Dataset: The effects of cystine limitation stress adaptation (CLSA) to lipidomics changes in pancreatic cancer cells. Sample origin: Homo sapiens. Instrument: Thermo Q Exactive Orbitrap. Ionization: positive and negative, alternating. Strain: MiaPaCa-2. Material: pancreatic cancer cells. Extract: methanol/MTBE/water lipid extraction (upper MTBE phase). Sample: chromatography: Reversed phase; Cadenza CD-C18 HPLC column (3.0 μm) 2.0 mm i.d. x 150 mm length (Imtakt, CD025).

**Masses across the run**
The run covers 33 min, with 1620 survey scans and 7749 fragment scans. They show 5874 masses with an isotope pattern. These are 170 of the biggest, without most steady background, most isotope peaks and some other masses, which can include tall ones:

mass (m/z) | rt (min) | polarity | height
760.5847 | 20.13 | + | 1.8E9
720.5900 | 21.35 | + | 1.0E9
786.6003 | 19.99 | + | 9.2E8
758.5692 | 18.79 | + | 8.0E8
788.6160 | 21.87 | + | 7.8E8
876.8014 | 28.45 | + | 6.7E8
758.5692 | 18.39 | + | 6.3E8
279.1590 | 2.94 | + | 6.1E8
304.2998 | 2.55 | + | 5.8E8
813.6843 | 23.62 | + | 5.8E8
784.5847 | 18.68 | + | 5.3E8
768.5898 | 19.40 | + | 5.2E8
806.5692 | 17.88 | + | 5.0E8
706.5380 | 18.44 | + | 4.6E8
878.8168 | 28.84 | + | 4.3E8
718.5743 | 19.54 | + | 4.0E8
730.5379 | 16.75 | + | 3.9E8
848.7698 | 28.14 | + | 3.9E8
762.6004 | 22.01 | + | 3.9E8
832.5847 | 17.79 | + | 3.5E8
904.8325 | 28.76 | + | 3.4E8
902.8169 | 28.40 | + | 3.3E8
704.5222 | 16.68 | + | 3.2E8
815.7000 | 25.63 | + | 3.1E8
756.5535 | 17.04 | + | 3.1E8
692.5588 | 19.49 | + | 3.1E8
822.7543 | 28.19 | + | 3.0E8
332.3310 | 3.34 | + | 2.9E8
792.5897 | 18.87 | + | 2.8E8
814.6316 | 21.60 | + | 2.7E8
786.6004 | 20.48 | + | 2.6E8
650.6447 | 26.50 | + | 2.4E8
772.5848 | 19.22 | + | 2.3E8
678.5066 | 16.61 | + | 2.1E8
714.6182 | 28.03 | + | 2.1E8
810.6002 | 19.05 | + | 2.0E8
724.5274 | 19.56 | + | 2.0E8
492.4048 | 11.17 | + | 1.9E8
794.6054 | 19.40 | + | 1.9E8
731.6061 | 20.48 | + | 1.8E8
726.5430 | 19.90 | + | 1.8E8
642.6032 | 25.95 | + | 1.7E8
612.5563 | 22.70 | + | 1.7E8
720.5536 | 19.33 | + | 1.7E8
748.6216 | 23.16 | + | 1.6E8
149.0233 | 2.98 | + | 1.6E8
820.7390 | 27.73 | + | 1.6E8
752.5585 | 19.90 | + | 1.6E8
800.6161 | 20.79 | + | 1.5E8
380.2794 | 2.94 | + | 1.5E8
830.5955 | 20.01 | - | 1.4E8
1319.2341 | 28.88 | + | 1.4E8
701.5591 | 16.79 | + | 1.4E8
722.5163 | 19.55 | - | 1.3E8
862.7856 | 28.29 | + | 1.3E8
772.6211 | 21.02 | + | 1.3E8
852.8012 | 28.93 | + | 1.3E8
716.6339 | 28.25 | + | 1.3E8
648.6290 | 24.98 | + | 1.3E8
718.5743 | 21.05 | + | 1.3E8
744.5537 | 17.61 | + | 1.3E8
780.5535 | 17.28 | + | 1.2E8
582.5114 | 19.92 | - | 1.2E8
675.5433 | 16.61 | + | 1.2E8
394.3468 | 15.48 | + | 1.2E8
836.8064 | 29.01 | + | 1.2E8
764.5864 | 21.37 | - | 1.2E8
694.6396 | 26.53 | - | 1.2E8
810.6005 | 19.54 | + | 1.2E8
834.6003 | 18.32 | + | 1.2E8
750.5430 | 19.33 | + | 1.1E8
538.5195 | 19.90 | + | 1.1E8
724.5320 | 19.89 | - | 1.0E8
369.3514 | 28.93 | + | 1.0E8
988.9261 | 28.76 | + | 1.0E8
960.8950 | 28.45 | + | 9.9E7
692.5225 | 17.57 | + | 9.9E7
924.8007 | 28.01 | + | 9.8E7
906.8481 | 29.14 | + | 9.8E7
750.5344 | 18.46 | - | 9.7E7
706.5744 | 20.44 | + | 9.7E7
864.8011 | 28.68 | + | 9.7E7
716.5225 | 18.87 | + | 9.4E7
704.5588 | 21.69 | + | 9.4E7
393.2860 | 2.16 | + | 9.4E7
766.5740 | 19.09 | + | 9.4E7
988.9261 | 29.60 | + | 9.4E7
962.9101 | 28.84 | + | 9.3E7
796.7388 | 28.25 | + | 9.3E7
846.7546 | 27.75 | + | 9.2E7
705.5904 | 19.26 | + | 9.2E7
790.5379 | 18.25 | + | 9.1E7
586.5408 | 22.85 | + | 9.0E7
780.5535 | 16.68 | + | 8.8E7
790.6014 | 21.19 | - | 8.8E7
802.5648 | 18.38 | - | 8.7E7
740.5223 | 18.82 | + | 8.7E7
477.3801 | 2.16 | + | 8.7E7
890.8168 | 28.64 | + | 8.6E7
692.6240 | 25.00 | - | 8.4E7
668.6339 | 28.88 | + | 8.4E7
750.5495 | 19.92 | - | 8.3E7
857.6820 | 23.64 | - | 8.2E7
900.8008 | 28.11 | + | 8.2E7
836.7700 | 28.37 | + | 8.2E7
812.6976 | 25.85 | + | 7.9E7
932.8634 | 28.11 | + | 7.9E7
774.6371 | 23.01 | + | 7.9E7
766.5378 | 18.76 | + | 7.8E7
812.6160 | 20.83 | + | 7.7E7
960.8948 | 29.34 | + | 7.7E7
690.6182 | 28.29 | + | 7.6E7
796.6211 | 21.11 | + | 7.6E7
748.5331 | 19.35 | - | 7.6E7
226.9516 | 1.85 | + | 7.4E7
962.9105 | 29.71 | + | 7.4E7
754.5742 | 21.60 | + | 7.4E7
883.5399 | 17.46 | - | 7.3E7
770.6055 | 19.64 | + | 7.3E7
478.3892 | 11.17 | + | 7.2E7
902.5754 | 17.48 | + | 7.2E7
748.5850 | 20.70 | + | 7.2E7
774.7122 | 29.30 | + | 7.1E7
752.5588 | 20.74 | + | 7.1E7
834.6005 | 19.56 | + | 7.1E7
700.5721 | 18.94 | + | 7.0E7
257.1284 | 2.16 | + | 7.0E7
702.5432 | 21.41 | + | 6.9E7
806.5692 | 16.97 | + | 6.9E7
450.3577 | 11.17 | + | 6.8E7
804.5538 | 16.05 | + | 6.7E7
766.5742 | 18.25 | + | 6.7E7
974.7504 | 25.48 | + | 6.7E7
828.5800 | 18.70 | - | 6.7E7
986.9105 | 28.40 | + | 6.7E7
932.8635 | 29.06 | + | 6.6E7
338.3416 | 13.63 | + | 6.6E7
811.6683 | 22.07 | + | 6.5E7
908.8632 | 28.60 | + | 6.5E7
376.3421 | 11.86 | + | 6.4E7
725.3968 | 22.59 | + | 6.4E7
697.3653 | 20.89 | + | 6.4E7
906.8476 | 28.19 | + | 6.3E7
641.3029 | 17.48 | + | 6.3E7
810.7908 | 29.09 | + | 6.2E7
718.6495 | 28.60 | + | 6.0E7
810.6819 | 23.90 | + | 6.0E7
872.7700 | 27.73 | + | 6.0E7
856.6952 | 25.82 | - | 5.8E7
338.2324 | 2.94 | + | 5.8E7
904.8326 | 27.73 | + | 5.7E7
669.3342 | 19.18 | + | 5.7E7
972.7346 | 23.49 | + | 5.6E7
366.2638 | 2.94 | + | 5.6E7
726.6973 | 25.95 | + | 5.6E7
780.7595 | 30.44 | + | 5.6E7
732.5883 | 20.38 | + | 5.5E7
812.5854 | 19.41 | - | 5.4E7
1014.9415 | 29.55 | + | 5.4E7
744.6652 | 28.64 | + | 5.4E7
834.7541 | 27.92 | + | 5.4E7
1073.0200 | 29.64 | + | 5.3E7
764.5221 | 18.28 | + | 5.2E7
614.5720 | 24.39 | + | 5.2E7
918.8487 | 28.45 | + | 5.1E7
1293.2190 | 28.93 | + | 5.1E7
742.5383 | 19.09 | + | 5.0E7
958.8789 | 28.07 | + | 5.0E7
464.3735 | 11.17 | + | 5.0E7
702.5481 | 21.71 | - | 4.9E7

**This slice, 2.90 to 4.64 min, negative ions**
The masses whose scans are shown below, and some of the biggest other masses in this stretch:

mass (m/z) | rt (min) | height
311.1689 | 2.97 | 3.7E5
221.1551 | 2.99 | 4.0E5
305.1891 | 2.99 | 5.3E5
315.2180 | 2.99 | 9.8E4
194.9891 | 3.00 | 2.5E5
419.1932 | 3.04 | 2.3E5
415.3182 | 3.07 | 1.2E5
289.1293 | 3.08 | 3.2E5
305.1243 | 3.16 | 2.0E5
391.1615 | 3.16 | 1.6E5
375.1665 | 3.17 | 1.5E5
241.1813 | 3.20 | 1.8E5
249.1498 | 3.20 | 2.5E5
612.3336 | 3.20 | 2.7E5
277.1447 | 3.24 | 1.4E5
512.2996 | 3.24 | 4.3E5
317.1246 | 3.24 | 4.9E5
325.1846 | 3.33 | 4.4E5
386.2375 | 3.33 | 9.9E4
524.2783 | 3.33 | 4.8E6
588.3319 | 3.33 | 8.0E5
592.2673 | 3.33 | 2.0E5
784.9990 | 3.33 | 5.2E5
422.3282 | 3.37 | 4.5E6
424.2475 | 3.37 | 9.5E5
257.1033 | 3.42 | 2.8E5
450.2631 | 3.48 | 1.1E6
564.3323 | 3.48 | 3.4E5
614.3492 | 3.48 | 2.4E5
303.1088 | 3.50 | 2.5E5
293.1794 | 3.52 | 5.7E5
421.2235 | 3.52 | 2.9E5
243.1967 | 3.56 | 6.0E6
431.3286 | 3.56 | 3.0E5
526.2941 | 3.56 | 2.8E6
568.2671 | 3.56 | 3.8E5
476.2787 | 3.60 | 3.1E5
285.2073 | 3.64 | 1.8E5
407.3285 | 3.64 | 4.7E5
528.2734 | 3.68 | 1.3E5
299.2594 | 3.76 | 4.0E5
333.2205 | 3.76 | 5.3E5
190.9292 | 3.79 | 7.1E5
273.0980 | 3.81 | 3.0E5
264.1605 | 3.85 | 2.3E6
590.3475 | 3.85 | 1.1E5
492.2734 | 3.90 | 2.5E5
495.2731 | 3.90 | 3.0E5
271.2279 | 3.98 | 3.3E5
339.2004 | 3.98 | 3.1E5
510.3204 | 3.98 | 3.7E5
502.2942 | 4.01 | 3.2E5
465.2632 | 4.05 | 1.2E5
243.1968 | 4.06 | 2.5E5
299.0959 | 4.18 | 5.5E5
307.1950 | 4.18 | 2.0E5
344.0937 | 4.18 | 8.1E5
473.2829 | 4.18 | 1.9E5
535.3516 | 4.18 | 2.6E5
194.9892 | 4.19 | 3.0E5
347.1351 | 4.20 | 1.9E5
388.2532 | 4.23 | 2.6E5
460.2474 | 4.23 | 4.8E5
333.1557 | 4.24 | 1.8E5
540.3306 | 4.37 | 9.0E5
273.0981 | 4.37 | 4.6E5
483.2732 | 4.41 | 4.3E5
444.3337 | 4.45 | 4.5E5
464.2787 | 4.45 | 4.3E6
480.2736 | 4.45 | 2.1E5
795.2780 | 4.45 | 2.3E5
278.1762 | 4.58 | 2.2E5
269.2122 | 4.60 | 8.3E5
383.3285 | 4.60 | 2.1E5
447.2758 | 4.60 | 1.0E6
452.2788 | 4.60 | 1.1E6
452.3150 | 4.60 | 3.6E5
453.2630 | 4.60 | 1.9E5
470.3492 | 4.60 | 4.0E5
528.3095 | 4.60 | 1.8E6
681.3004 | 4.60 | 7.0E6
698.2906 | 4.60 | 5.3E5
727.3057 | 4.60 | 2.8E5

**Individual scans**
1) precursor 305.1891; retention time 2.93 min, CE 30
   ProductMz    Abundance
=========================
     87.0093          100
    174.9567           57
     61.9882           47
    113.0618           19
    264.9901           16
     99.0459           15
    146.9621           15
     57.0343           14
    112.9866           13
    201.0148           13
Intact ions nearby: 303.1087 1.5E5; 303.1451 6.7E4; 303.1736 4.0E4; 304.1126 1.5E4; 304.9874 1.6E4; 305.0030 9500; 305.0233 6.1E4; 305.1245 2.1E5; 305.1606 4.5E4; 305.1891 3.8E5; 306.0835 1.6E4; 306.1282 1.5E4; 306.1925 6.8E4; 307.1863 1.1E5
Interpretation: Tentative composition C16H30ClO3-. Another ion of the same compound would help confirm this.

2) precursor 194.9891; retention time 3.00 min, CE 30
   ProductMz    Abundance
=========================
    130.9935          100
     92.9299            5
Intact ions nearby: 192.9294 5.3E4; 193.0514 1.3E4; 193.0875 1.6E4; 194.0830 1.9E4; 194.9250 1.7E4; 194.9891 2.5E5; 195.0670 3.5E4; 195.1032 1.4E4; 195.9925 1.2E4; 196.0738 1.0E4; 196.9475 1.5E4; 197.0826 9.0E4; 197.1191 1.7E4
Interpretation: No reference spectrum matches. Ranked ion formulas (unconfirmed): C5H8O4PS- 0.08.

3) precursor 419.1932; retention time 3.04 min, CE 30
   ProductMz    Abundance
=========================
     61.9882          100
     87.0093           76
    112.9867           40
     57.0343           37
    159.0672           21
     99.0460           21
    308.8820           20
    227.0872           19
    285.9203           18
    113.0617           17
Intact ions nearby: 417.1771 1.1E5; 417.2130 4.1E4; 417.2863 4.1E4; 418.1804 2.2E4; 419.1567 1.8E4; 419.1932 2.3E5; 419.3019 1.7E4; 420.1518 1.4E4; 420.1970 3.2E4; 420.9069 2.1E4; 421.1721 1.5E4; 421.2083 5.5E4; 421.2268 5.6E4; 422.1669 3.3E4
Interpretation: Reads as magnesium adduct ion (MgC18H34NO6Cl-).

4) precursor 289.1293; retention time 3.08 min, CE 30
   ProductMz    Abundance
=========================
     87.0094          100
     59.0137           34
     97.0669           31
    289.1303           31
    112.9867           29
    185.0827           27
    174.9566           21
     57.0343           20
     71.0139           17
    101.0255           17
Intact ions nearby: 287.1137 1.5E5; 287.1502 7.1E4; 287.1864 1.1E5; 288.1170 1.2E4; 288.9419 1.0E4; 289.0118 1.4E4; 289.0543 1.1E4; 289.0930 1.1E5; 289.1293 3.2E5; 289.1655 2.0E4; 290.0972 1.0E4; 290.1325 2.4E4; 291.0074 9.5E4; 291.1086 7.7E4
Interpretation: Tentative composition C13H21O7-.
Peak assignments:
  289.1303 precursor
  185.0827 C9H13O4- loss of C4H8O3
  101.0255 C4H5O3- loss of C9H16O4
  97.0669 C6H9O- loss of C7H12O6
  87.0094 C3H3O3-
  71.0139 C3H3O2-
  59.0137 C2H3O2-
  57.0343 C3H5O-

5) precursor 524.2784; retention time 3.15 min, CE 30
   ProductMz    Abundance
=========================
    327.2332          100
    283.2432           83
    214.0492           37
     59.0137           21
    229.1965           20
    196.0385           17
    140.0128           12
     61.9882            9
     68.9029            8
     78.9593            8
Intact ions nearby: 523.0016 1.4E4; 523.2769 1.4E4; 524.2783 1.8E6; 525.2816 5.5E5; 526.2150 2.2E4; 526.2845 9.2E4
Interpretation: LPE 22:6, C27H44NO7P, [M-H]-; lysophosphatidylethanolamine by its class-specific fragments.
Peak assignments:
  327.2332 C22H31O2- loss of C5H12NO5P
  283.2432 C21H31-
  229.1965 C17H25-
  214.0492 C5H13NO6P-
  196.0385 C5H11NO5P-
  140.0128 C2H7NO4P-
  78.9593 O3P-
  59.0137 C2H3O2-

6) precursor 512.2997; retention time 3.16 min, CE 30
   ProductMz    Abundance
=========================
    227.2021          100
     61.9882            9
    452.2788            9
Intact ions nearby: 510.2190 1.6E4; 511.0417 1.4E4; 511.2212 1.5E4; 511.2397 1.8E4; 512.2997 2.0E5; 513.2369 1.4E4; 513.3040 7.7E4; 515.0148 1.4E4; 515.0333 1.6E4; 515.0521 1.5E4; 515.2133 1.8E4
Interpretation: [M+HCOO]- of LPC 14:0, C22H46NO7P (rule-based lipid annotation).
Peak assignments:
  452.2788 C21H43NO7P- loss of C2H4O2
  227.2021 C14H27O2-

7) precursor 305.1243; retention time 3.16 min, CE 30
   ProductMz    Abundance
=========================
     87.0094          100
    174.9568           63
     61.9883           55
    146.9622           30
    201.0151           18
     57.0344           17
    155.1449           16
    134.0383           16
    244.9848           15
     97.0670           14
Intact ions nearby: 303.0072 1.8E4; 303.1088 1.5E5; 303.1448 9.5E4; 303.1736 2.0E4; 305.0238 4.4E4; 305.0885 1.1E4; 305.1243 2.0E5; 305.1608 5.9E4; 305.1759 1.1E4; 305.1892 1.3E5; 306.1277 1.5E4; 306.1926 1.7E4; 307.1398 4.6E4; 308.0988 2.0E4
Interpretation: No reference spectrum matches. No formula scored well. Low-mass fragments fit 87.0094 C3H3O3-, 57.0344 C3H5O-. The spectrum may be mixed.

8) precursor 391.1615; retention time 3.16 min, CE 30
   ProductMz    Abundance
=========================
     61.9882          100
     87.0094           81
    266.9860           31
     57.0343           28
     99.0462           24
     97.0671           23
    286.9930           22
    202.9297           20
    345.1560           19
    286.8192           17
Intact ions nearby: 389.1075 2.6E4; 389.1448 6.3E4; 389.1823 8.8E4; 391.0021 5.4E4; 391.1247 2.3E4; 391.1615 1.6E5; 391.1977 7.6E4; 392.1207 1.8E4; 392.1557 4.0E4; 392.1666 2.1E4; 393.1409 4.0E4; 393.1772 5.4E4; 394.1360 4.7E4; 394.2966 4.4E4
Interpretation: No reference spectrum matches. No formula scored well. Losses from the precursor: CH2O2 to 345.1560. Low-mass fragments fit 87.0094 C3H3O3-, 57.0343 C3H5O-.

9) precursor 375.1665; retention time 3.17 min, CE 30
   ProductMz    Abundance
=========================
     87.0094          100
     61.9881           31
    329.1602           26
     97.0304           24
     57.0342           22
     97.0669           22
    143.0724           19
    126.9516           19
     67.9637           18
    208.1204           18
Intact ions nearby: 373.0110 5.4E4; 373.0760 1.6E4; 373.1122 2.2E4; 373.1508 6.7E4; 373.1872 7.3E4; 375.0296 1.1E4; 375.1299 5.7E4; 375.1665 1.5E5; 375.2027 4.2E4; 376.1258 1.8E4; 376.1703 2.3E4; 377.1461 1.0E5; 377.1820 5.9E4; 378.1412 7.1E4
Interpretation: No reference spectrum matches. No formula scored well. Losses from the precursor: CH2O2 to 329.1602. Low-mass fragments fit 87.0094 C3H3O3-, 57.0342 C3H5O-.

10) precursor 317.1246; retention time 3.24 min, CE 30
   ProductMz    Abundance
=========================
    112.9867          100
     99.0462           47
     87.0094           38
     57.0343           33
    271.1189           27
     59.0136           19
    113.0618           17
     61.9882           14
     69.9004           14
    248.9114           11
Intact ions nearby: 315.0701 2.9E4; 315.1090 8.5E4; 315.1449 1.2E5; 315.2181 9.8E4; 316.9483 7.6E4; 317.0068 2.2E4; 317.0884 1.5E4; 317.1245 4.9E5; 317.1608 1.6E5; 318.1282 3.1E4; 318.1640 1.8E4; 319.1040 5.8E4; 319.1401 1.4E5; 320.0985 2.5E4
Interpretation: Tentative composition C14H21O8-. Another ion of the same compound would help confirm this.
Peak assignments:
  271.1189 C13H19O6- loss of CH2O2
  113.0618 C6H9O2-
  99.0462 C5H7O2-
  87.0094 C3H3O3-
  59.0136 C2H3O2-
  57.0343 C3H5O-

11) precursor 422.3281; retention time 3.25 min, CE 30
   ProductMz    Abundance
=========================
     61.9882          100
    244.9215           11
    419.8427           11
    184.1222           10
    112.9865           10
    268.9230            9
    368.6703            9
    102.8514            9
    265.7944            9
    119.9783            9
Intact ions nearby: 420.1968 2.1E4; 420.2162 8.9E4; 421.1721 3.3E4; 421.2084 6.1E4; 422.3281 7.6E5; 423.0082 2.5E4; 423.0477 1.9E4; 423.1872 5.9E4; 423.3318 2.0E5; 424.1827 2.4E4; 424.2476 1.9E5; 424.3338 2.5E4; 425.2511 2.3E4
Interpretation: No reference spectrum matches. Ranked ion formulas (unconfirmed): C25H44NO4- 0.09.

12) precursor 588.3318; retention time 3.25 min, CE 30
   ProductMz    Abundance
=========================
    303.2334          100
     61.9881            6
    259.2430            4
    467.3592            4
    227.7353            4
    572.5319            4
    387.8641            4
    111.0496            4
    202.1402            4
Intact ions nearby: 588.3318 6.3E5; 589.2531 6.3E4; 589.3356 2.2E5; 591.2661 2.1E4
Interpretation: C29H51NO9P-; most likely C28H50NO7P as [M+HCOO]-. No structure assigned. Likely class: Glycerophospholipids. A better scan would help confirm this.
Peak assignments:
  303.2334 C20H31O2-
  259.2430 C19H31-

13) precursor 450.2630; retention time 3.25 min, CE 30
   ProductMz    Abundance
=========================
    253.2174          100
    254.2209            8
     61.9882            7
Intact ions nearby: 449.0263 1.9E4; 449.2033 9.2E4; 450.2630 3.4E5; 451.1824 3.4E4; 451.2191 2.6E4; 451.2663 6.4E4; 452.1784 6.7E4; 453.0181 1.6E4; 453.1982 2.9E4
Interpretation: C21H41NO7P-; most likely C21H42NO7P as [M-H]-. No structure assigned. Likely class: Glycerophospholipids.
Peak assignments:
  253.2174 C16H29O2- loss of C5H12NO5P

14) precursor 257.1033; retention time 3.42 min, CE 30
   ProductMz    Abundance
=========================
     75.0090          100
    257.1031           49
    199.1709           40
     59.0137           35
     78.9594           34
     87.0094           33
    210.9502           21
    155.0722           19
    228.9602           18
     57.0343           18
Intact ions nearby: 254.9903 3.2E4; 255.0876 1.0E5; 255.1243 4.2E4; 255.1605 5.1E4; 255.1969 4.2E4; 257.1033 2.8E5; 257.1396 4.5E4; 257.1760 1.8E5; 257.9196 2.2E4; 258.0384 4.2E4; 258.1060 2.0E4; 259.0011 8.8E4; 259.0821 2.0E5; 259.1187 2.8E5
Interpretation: Tentative composition C12H17O6-. Another ion of the same compound would help confirm this.
Peak assignments:
  257.1031 precursor
  155.0722 C8H11O3- loss of C4H6O3
  87.0094 C3H3O3- loss of C9H14O3
  75.0090 C2H3O3- loss of C10H14O3
  59.0137 C2H3O2- loss of C10H14O4
  57.0343 C3H5O-

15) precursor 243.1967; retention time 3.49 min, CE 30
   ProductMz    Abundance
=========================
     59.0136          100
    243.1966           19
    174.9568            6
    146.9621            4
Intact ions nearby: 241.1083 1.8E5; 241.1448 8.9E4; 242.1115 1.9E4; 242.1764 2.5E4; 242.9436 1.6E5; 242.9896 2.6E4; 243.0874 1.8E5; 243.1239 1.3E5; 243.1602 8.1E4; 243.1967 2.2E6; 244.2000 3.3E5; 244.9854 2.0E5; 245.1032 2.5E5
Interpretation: Composition C14H27O3-; not identified further. Likely class: Fatty Acyls.
Peak assignments:
  243.1966 precursor
  59.0136 C2H3O2- loss of C12H24O

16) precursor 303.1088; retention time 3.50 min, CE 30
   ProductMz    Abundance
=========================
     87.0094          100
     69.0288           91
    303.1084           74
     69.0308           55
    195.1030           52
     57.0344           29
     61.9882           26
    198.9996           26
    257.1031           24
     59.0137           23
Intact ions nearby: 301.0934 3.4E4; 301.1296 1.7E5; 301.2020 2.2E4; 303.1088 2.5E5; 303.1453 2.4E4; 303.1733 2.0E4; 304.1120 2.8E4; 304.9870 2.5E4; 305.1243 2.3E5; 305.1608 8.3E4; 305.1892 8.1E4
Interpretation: Tentative composition C13H19O8-.
Peak assignments:
  303.1084 precursor
  257.1031 C12H17O6- loss of CH2O2
  195.1030 C11H15O3- loss of C2H4O5
  87.0094 C3H3O3-
  59.0137 C2H3O2-
  57.0344 C3H5O-

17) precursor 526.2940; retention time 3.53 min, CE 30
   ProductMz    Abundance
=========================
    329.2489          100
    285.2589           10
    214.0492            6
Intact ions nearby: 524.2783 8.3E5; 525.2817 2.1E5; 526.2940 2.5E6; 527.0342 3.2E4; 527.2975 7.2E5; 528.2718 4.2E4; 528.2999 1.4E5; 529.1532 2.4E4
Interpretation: Level 3: LPE 22:5 | C27H46NO7P | [M-H]-.
Peak assignments:
  329.2489 C22H33O2- loss of C5H12NO5P
  285.2589 C21H33-
  214.0492 C5H13NO6P-

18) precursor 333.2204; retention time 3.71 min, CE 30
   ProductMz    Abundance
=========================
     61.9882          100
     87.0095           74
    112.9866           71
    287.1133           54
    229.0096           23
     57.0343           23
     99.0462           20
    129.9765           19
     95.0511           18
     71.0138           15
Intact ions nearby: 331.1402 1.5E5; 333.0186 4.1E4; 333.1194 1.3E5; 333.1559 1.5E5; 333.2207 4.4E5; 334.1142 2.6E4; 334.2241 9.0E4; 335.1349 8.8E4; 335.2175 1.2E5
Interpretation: Tentative composition C18H34ClO3-. Another ion of the same compound would help confirm this. Some main peaks are unassigned, so the spectrum may be mixed.

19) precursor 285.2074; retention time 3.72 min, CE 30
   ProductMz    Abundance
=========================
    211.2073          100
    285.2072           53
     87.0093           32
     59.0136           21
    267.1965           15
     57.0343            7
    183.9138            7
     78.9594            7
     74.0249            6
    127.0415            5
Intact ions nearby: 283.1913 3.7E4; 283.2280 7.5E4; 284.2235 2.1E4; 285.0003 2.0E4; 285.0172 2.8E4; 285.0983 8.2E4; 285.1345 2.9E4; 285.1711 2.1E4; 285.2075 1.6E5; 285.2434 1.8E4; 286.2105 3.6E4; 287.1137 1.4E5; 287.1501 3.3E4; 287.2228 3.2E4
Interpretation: Composition C16H29O4-; not identified further.
Peak assignments:
  285.2072 precursor
  267.1965 C16H27O3- loss of H2O
  211.2073 C14H27O- loss of C2H2O3
  87.0093 C3H3O3- loss of C13H26O
  59.0136 C2H3O2-
  57.0343 C3H5O-

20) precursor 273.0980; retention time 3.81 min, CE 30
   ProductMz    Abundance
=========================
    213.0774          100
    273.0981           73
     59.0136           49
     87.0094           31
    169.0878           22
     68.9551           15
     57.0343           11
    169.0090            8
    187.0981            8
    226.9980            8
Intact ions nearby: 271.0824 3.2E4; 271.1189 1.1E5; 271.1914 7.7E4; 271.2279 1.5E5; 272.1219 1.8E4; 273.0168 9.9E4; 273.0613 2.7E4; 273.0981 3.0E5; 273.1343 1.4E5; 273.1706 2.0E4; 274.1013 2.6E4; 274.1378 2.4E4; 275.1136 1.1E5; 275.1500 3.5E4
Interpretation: Composition C12H17O7-; not identified further.
Peak assignments:
  273.0981 precursor
  213.0774 C10H13O5- loss of C2H4O2
  187.0981 C9H15O4- loss of C3H2O3
  169.0878 C9H13O3- loss of C3H4O4
  87.0094 C3H3O3- loss of C9H14O4
  59.0136 C2H3O2-
  57.0343 C3H5O-

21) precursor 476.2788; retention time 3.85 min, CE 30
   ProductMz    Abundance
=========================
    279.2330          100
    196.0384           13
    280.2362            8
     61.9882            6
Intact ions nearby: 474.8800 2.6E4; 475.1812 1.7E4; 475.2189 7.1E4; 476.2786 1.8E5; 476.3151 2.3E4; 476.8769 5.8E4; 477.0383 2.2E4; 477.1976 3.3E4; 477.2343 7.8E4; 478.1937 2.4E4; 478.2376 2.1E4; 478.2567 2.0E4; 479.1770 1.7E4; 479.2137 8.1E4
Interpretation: Level 3: LPE 18:2 | C23H44NO7P | [M-H]-.
Peak assignments:
  279.2330 C18H31O2- loss of C5H12NO5P
  196.0384 C5H11NO5P-

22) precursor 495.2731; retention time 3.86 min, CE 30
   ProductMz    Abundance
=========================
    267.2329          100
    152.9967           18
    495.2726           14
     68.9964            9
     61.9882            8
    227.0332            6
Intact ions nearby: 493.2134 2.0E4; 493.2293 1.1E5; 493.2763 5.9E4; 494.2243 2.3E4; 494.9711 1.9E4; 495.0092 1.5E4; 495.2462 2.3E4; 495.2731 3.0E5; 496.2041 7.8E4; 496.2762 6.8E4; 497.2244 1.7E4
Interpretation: LPG 17:1, C23H45O9P, [M-H]-; lysophosphatidylglycerol by its class-specific fragments.
Peak assignments:
  495.2726 precursor
  267.2329 C17H31O2-
  227.0332 C6H12O7P-
  152.9967 C3H6O5P-

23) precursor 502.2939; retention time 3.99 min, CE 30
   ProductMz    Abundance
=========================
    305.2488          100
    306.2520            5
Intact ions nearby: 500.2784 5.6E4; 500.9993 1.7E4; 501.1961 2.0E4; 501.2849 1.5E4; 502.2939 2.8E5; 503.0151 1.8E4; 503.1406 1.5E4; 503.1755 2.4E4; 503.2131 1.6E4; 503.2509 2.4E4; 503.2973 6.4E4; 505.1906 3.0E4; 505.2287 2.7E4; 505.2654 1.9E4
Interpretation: Level 3: LPE 20:3 | C25H46NO7P | [M-H]-. Double-bond position and branching are not determined.
Peak assignments:
  305.2488 C20H33O2- loss of C5H12NO5P

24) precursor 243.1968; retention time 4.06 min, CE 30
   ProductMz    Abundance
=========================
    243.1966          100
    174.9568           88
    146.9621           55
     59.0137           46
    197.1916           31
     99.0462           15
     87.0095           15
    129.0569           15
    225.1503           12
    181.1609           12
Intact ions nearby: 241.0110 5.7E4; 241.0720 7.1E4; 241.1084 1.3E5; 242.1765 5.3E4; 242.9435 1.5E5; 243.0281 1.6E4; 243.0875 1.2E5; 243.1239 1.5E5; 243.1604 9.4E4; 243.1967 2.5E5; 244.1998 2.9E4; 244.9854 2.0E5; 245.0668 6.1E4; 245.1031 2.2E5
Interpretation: Composition C14H27O3-; not identified further. The spectrum may be mixed.

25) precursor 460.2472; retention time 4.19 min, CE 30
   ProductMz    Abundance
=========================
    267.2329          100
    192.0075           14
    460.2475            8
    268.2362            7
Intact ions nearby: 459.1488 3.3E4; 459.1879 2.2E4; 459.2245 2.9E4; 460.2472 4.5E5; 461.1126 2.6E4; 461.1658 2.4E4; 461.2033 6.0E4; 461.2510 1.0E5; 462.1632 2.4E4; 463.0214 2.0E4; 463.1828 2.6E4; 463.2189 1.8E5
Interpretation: Tentative composition C22H39NO7P-.
Peak assignments:
  460.2475 precursor
  267.2329 C17H31O2- loss of C5H8NO5P
  192.0075 C5H7NO5P-

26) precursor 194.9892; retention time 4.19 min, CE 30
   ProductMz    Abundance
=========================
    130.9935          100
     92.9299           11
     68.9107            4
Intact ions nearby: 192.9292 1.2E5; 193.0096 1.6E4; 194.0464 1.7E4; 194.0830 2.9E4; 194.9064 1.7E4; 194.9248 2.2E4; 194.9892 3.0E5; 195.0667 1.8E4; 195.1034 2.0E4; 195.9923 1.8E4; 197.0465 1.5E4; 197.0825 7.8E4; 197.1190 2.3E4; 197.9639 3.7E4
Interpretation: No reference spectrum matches. Ranked ion formulas (unconfirmed): C5H8O4PS- 0.13.

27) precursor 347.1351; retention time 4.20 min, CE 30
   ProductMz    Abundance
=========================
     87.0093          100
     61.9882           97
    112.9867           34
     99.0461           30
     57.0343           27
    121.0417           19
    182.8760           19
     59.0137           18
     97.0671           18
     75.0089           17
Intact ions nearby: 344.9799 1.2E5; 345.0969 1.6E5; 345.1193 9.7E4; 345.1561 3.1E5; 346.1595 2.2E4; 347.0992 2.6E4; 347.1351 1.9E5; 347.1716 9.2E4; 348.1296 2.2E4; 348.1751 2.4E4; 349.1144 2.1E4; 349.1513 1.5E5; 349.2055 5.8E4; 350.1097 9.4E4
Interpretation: Tentative composition C15H23O9-. A better scan would help confirm this.

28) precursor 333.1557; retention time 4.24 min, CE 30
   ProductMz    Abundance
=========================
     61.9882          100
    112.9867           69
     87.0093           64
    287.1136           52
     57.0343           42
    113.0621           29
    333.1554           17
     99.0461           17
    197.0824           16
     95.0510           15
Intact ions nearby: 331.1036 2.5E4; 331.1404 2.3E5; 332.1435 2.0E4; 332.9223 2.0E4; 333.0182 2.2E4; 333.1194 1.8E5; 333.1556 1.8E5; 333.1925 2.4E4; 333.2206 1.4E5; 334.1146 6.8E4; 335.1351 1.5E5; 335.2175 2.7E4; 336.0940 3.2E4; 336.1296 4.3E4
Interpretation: Tentative composition C15H25O8-. This spectrum alone may not be enough to confirm it. The spectrum may be mixed.

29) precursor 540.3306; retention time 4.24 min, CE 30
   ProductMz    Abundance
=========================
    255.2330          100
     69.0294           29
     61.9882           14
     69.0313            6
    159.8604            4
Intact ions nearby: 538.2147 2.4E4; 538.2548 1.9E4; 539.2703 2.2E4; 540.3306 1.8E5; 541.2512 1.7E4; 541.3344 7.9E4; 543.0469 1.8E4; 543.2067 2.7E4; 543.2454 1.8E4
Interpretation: Composition C25H51NO9P-; not identified further. Likely class: Glycerophospholipids.
Peak assignments:
  255.2330 C16H31O2-

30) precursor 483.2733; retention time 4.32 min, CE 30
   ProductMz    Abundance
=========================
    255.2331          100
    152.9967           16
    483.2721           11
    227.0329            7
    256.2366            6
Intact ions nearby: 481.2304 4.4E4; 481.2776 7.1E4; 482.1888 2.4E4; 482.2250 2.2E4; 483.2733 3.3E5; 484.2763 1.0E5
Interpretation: Fragments are those of a lysophosphatidylglycerol. Mass fits LPG 16:0, C22H45O9P, as [M-H]-. Branching and the place of the chain on the backbone are not determined.
Peak assignments:
  483.2721 precursor
  255.2331 C16H31O2-
  227.0329 C6H12O7P-
  152.9967 C3H6O5P-

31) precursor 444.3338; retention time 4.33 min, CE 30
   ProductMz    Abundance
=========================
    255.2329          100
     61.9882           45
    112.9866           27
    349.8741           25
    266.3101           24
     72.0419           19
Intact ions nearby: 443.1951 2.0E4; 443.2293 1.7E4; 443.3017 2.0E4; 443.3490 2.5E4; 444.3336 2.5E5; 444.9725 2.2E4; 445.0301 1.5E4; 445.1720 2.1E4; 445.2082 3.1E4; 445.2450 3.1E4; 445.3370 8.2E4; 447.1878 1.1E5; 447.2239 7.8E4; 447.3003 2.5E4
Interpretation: Composition C24H46NO6-; not identified further.
Peak assignments:
  255.2329 C16H31O2- loss of C8H15NO4

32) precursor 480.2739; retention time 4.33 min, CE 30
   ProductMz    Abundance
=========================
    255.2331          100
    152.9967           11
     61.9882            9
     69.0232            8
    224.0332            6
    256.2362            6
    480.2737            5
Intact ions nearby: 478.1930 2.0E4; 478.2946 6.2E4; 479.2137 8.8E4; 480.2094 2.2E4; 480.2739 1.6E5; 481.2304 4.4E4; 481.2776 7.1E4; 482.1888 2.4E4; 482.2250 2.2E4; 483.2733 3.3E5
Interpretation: C22H43NO8P-; most likely C22H44NO8P as [M-H]-. No structure assigned. Likely class: Glycerophospholipids.
Peak assignments:
  480.2737 precursor
  255.2331 C16H31O2-
  224.0332 C6H11NO6P-
  152.9967 C3H6O5P-
Structure candidates for C22H44NO8P [M-H]-, most likely first:
  0.10 CCCCCCCCCCCCCCCC(=O)OCC(O)COP(=O)(O)OCCNC=O (in silico)
  0.07 CCCCCCCCCCCCCCCC(=O)OCC(COP(=O)(O)OCCN)OC=O (in silico)
  0.83 something else

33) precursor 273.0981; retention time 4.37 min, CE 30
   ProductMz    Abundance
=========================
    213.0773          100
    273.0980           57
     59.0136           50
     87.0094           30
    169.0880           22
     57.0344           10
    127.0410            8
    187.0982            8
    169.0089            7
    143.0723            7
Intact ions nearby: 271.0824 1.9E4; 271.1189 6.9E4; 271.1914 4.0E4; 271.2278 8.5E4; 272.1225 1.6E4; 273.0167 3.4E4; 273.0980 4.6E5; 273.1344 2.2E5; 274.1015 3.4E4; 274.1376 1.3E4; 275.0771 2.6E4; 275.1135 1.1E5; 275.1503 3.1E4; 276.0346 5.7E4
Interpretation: Composition C12H17O7-; not identified further.
Peak assignments:
  273.0980 precursor
  213.0773 C10H13O5- loss of C2H4O2
  187.0982 C9H15O4- loss of C3H2O3
  169.0880 C9H13O3- loss of C3H4O4
  143.0723 C7H11O3- loss of C5H6O4
  127.0410 C6H7O3- loss of C6H10O4
  87.0094 C3H3O3- loss of C9H14O4
  59.0136 C2H3O2-
  57.0344 C3H5O-

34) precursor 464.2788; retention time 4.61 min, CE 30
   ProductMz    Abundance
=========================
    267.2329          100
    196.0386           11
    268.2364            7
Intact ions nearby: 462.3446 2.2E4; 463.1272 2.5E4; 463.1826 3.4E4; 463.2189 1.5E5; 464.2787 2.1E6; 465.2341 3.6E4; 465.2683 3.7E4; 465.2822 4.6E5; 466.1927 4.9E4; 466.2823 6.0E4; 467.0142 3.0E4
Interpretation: LPE 17:1, C22H44NO7P, [M-H]-; lysophosphatidylethanolamine by its class-specific fragments.
Peak assignments:
  267.2329 C17H31O2- loss of C5H12NO5P
  196.0386 C5H11NO5P-

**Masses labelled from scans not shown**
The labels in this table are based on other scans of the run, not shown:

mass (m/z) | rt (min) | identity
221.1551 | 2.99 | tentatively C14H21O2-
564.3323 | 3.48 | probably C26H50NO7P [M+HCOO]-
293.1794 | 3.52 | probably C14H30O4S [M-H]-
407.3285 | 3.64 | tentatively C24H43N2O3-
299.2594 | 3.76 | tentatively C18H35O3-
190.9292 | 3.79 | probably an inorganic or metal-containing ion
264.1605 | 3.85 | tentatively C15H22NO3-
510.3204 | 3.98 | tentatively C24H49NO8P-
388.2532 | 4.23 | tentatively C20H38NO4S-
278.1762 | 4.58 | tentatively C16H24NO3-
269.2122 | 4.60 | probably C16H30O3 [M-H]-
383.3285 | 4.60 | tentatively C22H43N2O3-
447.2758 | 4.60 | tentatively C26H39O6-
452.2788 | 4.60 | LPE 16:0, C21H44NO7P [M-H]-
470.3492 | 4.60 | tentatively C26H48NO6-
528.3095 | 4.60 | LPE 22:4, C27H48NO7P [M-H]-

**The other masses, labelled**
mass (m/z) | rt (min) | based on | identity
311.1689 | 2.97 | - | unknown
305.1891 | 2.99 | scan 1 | tentatively C16H30ClO3-
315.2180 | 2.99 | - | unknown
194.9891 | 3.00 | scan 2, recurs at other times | unknown (perhaps background, or a peak's tail)
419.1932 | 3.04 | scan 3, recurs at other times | probably a magnesium adduct ion (perhaps background, or a peak's tail)
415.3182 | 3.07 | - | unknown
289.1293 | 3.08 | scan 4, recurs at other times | tentatively C13H21O7- (perhaps background, or a peak's tail)
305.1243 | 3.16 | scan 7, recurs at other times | unknown (perhaps background, or a peak's tail)
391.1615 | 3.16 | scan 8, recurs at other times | unknown (perhaps background, or a peak's tail)
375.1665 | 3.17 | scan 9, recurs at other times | unknown (perhaps background, or a peak's tail)
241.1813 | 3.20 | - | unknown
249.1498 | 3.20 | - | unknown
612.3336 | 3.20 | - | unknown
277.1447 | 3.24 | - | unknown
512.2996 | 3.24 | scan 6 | LPC 14:0, C22H46NO7P [M+HCOO]-
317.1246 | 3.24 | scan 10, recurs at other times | tentatively C14H21O8- (perhaps background, or a peak's tail)
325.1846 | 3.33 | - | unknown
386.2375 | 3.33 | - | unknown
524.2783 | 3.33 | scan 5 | LPE 22:6, C27H44NO7P [M-H]-
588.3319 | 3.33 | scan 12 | probably C28H50NO7P [M+HCOO]-
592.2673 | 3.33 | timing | probably [M-H+HCOONa]- of the molecule that gives 524.2783 (LPE 22:6)
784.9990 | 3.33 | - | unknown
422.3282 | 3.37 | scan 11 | unknown
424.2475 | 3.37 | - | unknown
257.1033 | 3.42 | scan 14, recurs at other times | tentatively C12H17O6- (perhaps background, or a peak's tail)
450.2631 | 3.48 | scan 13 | probably C21H42NO7P [M-H]-
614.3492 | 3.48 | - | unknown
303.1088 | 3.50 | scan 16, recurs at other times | tentatively C13H19O8- (perhaps background, or a peak's tail)
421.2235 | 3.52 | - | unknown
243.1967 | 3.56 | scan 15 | C14H27O3-
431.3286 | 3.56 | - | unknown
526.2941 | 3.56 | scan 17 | LPE 22:5, C27H46NO7P [M-H]-
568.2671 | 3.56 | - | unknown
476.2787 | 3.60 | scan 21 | LPE 18:2, C23H44NO7P [M-H]-
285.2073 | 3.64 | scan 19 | C16H29O4-
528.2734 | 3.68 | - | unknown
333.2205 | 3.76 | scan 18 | tentatively C18H34ClO3- (the spectrum may be mixed)
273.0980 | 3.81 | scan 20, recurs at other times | C12H17O7- (perhaps background, or a peak's tail)
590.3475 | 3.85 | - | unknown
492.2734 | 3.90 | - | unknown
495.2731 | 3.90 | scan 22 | LPG 17:1, C23H45O9P [M-H]-
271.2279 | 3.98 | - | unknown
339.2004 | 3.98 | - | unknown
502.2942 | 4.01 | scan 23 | LPE 20:3, C25H46NO7P [M-H]-
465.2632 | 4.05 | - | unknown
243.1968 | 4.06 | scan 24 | probably C14H27O3- (the spectrum may be mixed)
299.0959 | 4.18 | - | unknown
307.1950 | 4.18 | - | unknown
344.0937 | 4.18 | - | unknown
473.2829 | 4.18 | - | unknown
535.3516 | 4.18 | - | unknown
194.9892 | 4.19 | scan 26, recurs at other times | unknown (perhaps background, or a peak's tail)
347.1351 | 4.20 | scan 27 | tentatively C15H23O9-
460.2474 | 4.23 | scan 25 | tentatively C22H39NO7P-
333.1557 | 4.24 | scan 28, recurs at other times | tentatively C15H25O8- (the spectrum may be mixed) (perhaps background, or a peak's tail)
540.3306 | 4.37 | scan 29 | C25H51NO9P-
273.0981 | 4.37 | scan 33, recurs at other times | C12H17O7- (perhaps background, or a peak's tail)
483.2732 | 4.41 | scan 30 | LPG 16:0, C22H45O9P [M-H]-
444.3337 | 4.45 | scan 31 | C24H46NO6-
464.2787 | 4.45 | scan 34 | LPE 17:1, C22H44NO7P [M-H]-
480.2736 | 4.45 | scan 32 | probably C22H44NO8P [M-H]-
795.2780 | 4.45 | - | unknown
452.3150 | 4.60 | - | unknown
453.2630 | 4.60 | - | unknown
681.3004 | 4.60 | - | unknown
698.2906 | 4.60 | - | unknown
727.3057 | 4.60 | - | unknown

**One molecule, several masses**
- At 3.33 min, 2 masses probably come from one molecule, LPE 22:6 (C27H44NO7P): 524.2783 [M-H]- and 592.2673 [M-H+HCOONa]-.